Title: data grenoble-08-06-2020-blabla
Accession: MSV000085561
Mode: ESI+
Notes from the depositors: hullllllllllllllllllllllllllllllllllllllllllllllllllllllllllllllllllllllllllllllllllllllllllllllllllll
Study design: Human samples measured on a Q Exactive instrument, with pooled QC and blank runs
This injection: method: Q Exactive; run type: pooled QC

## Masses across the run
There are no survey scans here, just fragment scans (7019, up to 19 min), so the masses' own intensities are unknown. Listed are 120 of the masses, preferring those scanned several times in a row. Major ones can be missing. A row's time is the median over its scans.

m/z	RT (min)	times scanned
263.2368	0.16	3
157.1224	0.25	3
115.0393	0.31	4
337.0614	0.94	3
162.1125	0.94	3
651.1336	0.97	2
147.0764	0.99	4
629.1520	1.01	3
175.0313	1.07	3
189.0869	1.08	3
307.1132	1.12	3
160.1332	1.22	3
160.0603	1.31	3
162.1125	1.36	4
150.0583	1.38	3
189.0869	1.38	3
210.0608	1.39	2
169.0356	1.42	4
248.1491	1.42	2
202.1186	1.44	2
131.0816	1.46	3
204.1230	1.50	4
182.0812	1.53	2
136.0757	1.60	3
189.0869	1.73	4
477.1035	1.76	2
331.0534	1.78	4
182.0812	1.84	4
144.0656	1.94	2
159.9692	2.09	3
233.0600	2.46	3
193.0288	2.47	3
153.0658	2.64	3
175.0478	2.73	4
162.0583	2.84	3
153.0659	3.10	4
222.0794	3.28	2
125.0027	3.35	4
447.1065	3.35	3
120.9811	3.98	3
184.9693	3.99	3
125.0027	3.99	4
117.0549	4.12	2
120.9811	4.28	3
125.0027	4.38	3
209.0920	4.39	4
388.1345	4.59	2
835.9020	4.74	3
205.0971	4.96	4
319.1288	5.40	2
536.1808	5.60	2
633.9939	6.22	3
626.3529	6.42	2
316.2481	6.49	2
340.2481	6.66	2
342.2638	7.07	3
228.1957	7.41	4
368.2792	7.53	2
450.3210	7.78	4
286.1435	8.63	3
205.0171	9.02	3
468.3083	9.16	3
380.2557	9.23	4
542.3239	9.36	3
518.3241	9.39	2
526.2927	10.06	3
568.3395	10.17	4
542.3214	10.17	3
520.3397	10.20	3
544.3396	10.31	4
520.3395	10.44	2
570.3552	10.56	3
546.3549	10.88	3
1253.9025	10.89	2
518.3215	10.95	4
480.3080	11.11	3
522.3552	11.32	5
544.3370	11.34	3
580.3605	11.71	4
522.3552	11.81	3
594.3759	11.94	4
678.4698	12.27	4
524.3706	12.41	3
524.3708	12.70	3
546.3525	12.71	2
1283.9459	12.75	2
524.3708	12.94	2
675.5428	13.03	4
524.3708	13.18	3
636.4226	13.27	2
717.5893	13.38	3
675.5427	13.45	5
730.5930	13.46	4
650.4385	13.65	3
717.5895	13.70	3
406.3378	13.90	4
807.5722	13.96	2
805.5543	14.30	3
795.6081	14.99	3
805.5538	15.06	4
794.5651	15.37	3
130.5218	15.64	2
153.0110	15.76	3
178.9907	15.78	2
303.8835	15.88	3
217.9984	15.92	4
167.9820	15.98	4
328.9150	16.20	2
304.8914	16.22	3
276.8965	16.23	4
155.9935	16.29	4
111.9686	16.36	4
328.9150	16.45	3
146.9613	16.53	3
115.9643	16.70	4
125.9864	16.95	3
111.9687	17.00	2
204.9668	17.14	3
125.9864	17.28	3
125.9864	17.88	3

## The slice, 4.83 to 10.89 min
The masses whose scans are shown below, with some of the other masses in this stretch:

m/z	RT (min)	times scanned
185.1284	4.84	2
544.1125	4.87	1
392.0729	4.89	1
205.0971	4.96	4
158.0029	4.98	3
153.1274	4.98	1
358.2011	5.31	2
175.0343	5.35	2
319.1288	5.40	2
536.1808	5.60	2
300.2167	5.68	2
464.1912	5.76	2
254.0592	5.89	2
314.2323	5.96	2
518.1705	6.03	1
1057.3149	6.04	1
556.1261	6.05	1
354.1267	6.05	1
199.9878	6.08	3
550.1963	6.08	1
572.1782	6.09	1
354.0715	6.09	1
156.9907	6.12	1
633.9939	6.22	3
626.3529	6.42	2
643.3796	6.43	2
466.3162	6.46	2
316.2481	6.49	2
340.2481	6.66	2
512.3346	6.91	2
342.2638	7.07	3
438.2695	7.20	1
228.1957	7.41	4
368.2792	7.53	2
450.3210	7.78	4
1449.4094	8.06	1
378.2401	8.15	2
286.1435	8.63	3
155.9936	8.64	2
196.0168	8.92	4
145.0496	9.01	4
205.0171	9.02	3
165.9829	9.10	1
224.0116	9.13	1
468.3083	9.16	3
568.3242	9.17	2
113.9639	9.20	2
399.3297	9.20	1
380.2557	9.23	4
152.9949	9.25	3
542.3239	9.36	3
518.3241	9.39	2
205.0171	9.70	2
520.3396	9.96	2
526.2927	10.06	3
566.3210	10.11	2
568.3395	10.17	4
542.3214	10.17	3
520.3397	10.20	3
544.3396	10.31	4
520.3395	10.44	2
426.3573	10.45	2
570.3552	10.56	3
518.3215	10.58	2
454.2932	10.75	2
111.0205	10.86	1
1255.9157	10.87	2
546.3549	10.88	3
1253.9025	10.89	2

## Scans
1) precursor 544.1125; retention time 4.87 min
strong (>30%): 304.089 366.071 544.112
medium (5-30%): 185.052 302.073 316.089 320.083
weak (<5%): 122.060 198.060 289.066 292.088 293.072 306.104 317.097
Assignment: Low-mass fragments fit 122.060 C7H8NO+.

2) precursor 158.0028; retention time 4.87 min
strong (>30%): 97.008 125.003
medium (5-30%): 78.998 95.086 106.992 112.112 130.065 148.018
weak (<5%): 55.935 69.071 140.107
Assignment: Not annotated.

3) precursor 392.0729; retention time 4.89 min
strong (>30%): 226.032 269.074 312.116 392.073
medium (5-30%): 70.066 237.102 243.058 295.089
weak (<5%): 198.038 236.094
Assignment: Likely formula C17H17N3O4S2 ([M+H]+, ion C17H18N3O4S2+).

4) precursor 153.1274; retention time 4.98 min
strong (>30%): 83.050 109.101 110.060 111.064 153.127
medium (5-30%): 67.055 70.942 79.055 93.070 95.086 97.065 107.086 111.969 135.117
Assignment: The ion is C10H17O+.
Peak formulas, by exact mass:
  67.055 C5H7+ loss of C5H10O
  79.055 C6H7+ loss of C4H10O
  83.050 C5H7O+ loss of C5H10
  93.070 C7H9+ loss of C3H8O
  95.086 C7H11+ loss of C3H6O
  97.065 C6H9O+ loss of C4H8
  107.086 C8H11+ loss of C2H6O
  109.101 C8H13+ loss of C2H4O
  135.117 C10H15+ loss of H2O
  153.127 precursor
Chance of each structure for C10H16O [M+H]+:
  Pulegone, CC(C)=C1CCC(C)CC1=O 11%
  none of these 89%

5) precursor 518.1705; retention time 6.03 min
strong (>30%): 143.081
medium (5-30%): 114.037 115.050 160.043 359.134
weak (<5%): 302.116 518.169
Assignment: [M+H]+ of piperacillin (C23H27N5O7S); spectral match. S1C2C(NC(=O)C(NC(=O)N3CCN(CC)C(=O)C3=O)c3ccccc3)C(=O)N2C(C(=O)O)C1(C)C A positional isomer or stereoisomer could give the same spectrum.
Peak formulas, by exact mass:
  114.037 C5H8NS+
  115.050 C4H7N2O2+
  143.081 C6H11N2O2+ (piece *N1CCN(CC)C(=O)C1=O)
  160.043 C6H10NO2S+
  359.134 C21H19N4S+
  518.169 precursor

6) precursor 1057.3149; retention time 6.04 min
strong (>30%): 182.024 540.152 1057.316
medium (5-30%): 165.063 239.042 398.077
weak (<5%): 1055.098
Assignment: Elutes with scan 5, and the two masses fit one molecule, C23H27N5O7S, as [M+H]+ there and [2M+Na]+ here. That would make the ion C46H54N10NaO14S2+.

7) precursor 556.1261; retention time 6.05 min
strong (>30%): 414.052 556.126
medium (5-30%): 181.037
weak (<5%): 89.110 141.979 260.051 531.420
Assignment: Elutes with scan 5, and the two masses fit one molecule, C23H27N5O7S, as [M+H]+ there and [M+K]+ here. [M+K]+ of C23H27N5O7S; probably piperacillin, CCN1CCN(C(=O)NC(C(=O)NC2C(=O)N3C2SC(C)(C)C3C(=O)O)c2ccccc2)C(=O)C1=O or a near isomer. Class: Carboxylic acids and derivatives. This ion alone may not settle the call.
Peak formulas, by exact mass:
  181.037 C6H10KN2O2+
  414.052 C17H12N5O6S+
  556.126 precursor

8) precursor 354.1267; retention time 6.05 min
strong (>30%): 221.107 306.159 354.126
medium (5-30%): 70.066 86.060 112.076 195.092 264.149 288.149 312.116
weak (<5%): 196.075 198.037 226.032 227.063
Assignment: The ion is C19H20N3O2S+. This scan alone may not settle the call.

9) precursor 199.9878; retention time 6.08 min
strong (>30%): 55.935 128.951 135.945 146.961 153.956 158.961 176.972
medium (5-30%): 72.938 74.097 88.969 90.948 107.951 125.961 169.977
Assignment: Reads as inorganic or metal-containing ion.

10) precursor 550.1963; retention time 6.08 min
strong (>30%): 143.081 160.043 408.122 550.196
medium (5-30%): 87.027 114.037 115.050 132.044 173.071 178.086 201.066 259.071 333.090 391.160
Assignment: [M+H]+ of C24H31N5O8S; a weak lead is CCN1CCN(C(=O)NC(C(=O)NC(C(=O)OC)C2NC(C(=O)O)C(C)(C)S2)c2ccccc2)C(=O)C1=O or something close to it. Class: Carboxylic acids and derivatives.
Peak formulas, by exact mass:
  87.027 C4H7S+
  114.037 C5H8NS+
  115.050 C4H7N2O2+
  132.044 C8H6NO+
  143.081 C6H11N2O2+
  160.043 C6H10NO2S+
  173.071 C10H9N2O+
  178.086 C10H12NO2+
  333.090 C14H15N5O3S+•
  391.160 C22H23N4OS+
  550.196 precursor

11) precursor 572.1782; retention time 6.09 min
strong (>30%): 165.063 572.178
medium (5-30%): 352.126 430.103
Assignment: Comes out with scan 10, and together they fit one molecule, C24H31N5O8S, as [M+H]+ there and [M+Na]+ here. So this ion is probably C24H31N5NaO8S+.
Peak formulas, by exact mass:
  165.063 C6H10N2NaO2+
  572.178 precursor
Chance of each structure for C24H31N5O8S [M+Na]+:
  CCN1CCN(C(=O)NC(C(=O)NC(C(=O)OC)C2NC(C(=O)O)C(C)(C)S2)c2ccccc2)C(=O)C1=O 13%
  CCN1CCN(C(=O)NC(C(=O)NC(C(=O)O)C2SC(C)(C)C(C(=O)O)N2C)c2ccccc2)C(=O)C1=O (in silico) 7%
  CCN1CCN(C(=O)NC(C(=O)NC(C(=O)O)C2NC(C(=O)OC)C(C)(C)S2)c2ccccc2)C(=O)C1=O (in silico) 5%
  none of these 75%

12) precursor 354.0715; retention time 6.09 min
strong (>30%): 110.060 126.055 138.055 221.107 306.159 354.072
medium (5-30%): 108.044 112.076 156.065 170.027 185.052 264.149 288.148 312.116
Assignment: [M+H]+ of C15H13F2N3O3S; best candidate, uncertain: 4'-O-Demethyl pantoprazole sulfide, COc1c(CSc2nc3ccc(OC(F)F)cc3[nH]2)[nH]ccc1=O. Class: Benzimidazoles.
Peak formulas, by exact mass:
  108.044 C6H6NO+
  110.060 C6H8NO+
  112.076 C6H10NO+
  126.055 C6H8NO2+
  138.055 C7H8NO2+
  170.027 C7H8NO2S+ loss of C8H6F2N2O
  354.072 precursor
Chance of each structure for C15H13F2N3O3S [M+H]+:
  4'-O-Demethyl pantoprazole sulfide, COc1c(CSc2nc3ccc(OC(F)F)cc3[nH]2)[nH]ccc1=O 58%
  none of these 42%

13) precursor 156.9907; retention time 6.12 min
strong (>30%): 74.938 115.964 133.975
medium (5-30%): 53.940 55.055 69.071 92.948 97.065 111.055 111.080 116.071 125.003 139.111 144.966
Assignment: Reads as inorganic or metal-containing ion. This scan alone may not settle the call.

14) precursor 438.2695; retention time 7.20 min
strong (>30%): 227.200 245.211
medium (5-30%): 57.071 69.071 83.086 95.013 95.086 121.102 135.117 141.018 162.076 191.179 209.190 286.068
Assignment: Likely formula C20H36O9 ([M+NH4]+, ion C20H40NO9+).
Peak formulas, by exact mass:
  57.071 C4H9+
  69.071 C5H9+
  83.086 C6H11+
  95.013 C5H3O2+
  95.086 C7H11+
  121.102 C9H13+
  135.117 C10H15+
  141.018 C6H5O4+
  162.076 C6H12NO4+
  191.179 C14H23+
  209.190 C14H25O+

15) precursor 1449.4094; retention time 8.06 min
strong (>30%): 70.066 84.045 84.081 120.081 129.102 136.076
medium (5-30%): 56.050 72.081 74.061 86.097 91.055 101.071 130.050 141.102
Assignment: Low-mass fragments fit 129.102 C6H13N2O+, 120.081 C8H10N+, 101.071 C4H9N2O+, 91.055 C7H7+, 86.097 C5H12N+, 84.081 C5H10N+, 84.045 C4H6NO+, 74.061 C3H8NO+, 72.081 C4H10N+, 70.066 C4H8N+. Often a marker: 120.081 (phenylalanine immonium), 86.097 (leucine or isoleucine immonium), 84.081 (lysine or pipecolate immonium); isomers are possible.

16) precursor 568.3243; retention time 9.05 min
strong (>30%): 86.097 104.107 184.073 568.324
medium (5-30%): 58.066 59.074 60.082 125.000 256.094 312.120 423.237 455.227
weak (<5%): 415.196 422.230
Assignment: Tentatively the lipid PC 18:1;O2 (C26H50NO10P, [M+H]+).
Peak formulas, by exact mass:
  58.066 C3H8N+
  60.082 C3H10N+
  86.097 C5H12N+
  104.107 C5H14NO+
  125.000 C2H6O4P+
  184.073 C5H15NO4P+
  312.120 C15H20O7+•
  568.324 precursor

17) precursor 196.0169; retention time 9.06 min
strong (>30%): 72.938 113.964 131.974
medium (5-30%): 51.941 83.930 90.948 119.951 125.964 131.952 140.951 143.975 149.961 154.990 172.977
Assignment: Reads as inorganic or metal-containing ion.

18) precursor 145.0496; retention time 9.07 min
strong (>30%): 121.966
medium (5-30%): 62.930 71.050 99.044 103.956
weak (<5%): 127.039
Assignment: The ion is C6H9O4+. Much of the strong signal is not assigned to this ion.

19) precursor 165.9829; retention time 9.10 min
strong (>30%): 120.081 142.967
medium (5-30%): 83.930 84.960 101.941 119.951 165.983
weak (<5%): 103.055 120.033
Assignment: Likely chromium adduct ion: CrC4H6N2O2+.

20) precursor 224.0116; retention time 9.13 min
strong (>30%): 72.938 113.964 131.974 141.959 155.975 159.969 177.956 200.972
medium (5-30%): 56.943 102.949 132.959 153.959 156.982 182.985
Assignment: Reads as inorganic or metal-containing ion.

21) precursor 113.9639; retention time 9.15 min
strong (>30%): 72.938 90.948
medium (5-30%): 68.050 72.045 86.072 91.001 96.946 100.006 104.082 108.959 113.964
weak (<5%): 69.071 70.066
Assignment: Likely iron adduct ion: FeC2H4NO+.

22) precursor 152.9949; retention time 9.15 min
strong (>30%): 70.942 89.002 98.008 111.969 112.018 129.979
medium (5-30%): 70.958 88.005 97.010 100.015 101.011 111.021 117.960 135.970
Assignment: Losses from the precursor: NH3 to 135.970.

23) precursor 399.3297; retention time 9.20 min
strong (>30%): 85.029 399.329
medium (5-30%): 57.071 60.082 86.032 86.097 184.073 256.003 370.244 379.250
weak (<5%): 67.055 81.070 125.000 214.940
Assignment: The ion is C23H44NO4+. What was isolated is the M+1 isotope of that ion.

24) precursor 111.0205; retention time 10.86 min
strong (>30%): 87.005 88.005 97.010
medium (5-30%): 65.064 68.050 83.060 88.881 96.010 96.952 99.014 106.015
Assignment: Unassigned.

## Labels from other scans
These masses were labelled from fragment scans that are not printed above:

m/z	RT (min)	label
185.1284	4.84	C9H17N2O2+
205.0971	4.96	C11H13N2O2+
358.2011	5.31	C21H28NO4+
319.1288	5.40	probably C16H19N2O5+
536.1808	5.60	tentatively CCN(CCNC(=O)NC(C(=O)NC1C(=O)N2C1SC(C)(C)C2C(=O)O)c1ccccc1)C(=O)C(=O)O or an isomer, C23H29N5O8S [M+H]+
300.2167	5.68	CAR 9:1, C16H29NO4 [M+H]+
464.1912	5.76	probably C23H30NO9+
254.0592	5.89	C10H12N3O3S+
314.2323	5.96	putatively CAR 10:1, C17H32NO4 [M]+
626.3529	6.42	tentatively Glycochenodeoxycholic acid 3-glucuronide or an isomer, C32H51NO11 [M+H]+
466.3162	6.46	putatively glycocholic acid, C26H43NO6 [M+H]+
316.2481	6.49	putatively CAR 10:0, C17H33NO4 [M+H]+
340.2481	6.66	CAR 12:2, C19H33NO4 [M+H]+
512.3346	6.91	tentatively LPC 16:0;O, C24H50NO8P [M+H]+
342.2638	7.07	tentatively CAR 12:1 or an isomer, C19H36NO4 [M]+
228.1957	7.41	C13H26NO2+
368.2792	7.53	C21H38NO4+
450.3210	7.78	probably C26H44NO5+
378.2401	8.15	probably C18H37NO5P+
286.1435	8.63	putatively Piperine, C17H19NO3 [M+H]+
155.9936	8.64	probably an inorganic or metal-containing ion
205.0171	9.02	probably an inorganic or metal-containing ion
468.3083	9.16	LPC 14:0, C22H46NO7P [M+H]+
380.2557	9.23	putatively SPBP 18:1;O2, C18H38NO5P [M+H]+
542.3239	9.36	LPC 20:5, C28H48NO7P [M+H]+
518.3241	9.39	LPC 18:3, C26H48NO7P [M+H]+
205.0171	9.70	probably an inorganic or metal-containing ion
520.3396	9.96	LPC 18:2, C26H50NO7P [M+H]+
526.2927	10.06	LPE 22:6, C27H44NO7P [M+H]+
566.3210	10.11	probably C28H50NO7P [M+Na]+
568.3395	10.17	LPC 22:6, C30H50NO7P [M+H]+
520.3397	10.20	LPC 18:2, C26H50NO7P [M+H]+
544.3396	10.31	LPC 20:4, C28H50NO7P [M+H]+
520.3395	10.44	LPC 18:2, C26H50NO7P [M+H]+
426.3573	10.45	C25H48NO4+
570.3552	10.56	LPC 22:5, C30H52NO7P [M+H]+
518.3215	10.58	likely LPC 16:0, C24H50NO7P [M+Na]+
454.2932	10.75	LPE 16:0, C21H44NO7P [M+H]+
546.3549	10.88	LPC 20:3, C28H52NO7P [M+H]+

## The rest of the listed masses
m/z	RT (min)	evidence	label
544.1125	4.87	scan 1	not assigned
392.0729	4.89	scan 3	probably C17H17N3O4S2 [M+H]+
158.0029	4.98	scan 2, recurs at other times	not assigned (perhaps background, or a peak's tail)
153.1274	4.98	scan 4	C10H17O+
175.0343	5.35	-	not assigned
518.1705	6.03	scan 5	putatively piperacillin, C23H27N5O7S [M+H]+
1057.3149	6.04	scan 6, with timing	probably [2M+Na]+ of the molecule that gives 518.1705 (putatively piperacillin)
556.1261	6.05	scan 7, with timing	probably [M+K]+ of the molecule that gives 518.1705 (putatively piperacillin)
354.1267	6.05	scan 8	probably C19H20N3O2S+
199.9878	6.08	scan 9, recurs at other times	probably an inorganic or metal-containing ion (perhaps background, or a peak's tail)
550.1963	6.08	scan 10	tentatively CCN1CCN(C(=O)NC(C(=O)NC(C(=O)OC)C2NC(C(=O)O)C(C)(C)S2)c2ccccc2)C(=O)C1=O or an isomer, C24H31N5O8S [M+H]+
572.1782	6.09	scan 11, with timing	probably [M+Na]+ of the molecule that gives 550.1963 (C24H31N5O8S)
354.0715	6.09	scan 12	tentatively 4'-O-Demethyl pantoprazole sulfide, C15H13F2N3O3S [M+H]+
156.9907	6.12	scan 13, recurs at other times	probably an inorganic or metal-containing ion (perhaps background, or a peak's tail)
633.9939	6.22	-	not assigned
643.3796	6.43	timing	probably [M+NH4]+ of the molecule that gives 626.3529 (tentatively Glycochenodeoxycholic acid 3-glucuronide or an isomer)
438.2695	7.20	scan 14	probably C20H36O9 [M+NH4]+
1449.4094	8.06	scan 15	not assigned
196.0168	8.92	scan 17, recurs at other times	probably an inorganic or metal-containing ion (perhaps background, or a peak's tail)
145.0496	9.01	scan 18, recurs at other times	probably C6H9O4+ (the spectrum may be mixed) (perhaps background, or a peak's tail)
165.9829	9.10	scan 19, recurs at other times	probably a chromium adduct ion (perhaps background, or a peak's tail)
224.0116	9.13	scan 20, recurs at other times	probably an inorganic or metal-containing ion (perhaps background, or a peak's tail)
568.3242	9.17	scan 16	tentatively PC 18:1;O2, C26H50NO10P [M+H]+
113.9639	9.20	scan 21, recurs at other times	probably an iron adduct ion (perhaps background, or a peak's tail)
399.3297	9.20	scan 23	perhaps an isotope peak of C23H44NO4+
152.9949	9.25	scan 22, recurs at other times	not assigned (perhaps background, or a peak's tail)
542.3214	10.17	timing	probably [M+Na]+ of the molecule that gives 520.3397 (LPC 18:2)
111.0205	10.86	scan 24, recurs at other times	not assigned (perhaps background, or a peak's tail)
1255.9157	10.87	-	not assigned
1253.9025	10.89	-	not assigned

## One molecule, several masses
- At 6.03 min, 3 masses probably come from one molecule, putatively piperacillin (C23H27N5O7S): 518.1705 [M+H]+, 556.1261 [M+K]+ and 1057.3149 [2M+Na]+.
- At 6.08 min, 2 masses probably come from one molecule, tentatively CCN1CCN(C(=O)NC(C(=O)NC(C(=O)OC)C2NC(C(=O)O)C(C)(C)S2)c2ccccc2)C(=O)C1=O or an isomer (C24H31N5O8S): 550.1963 [M+H]+ and 572.1782 [M+Na]+.
- At 6.42 min, 2 masses probably come from one molecule, tentatively Glycochenodeoxycholic acid 3-glucuronide or an isomer (C32H51NO11): 626.3529 [M+H]+ and 643.3796 [M+NH4]+.
- At 10.20 min, 2 masses probably come from one molecule, LPC 18:2 (C26H50NO7P): 520.3397 [M+H]+ and 542.3214 [M+Na]+.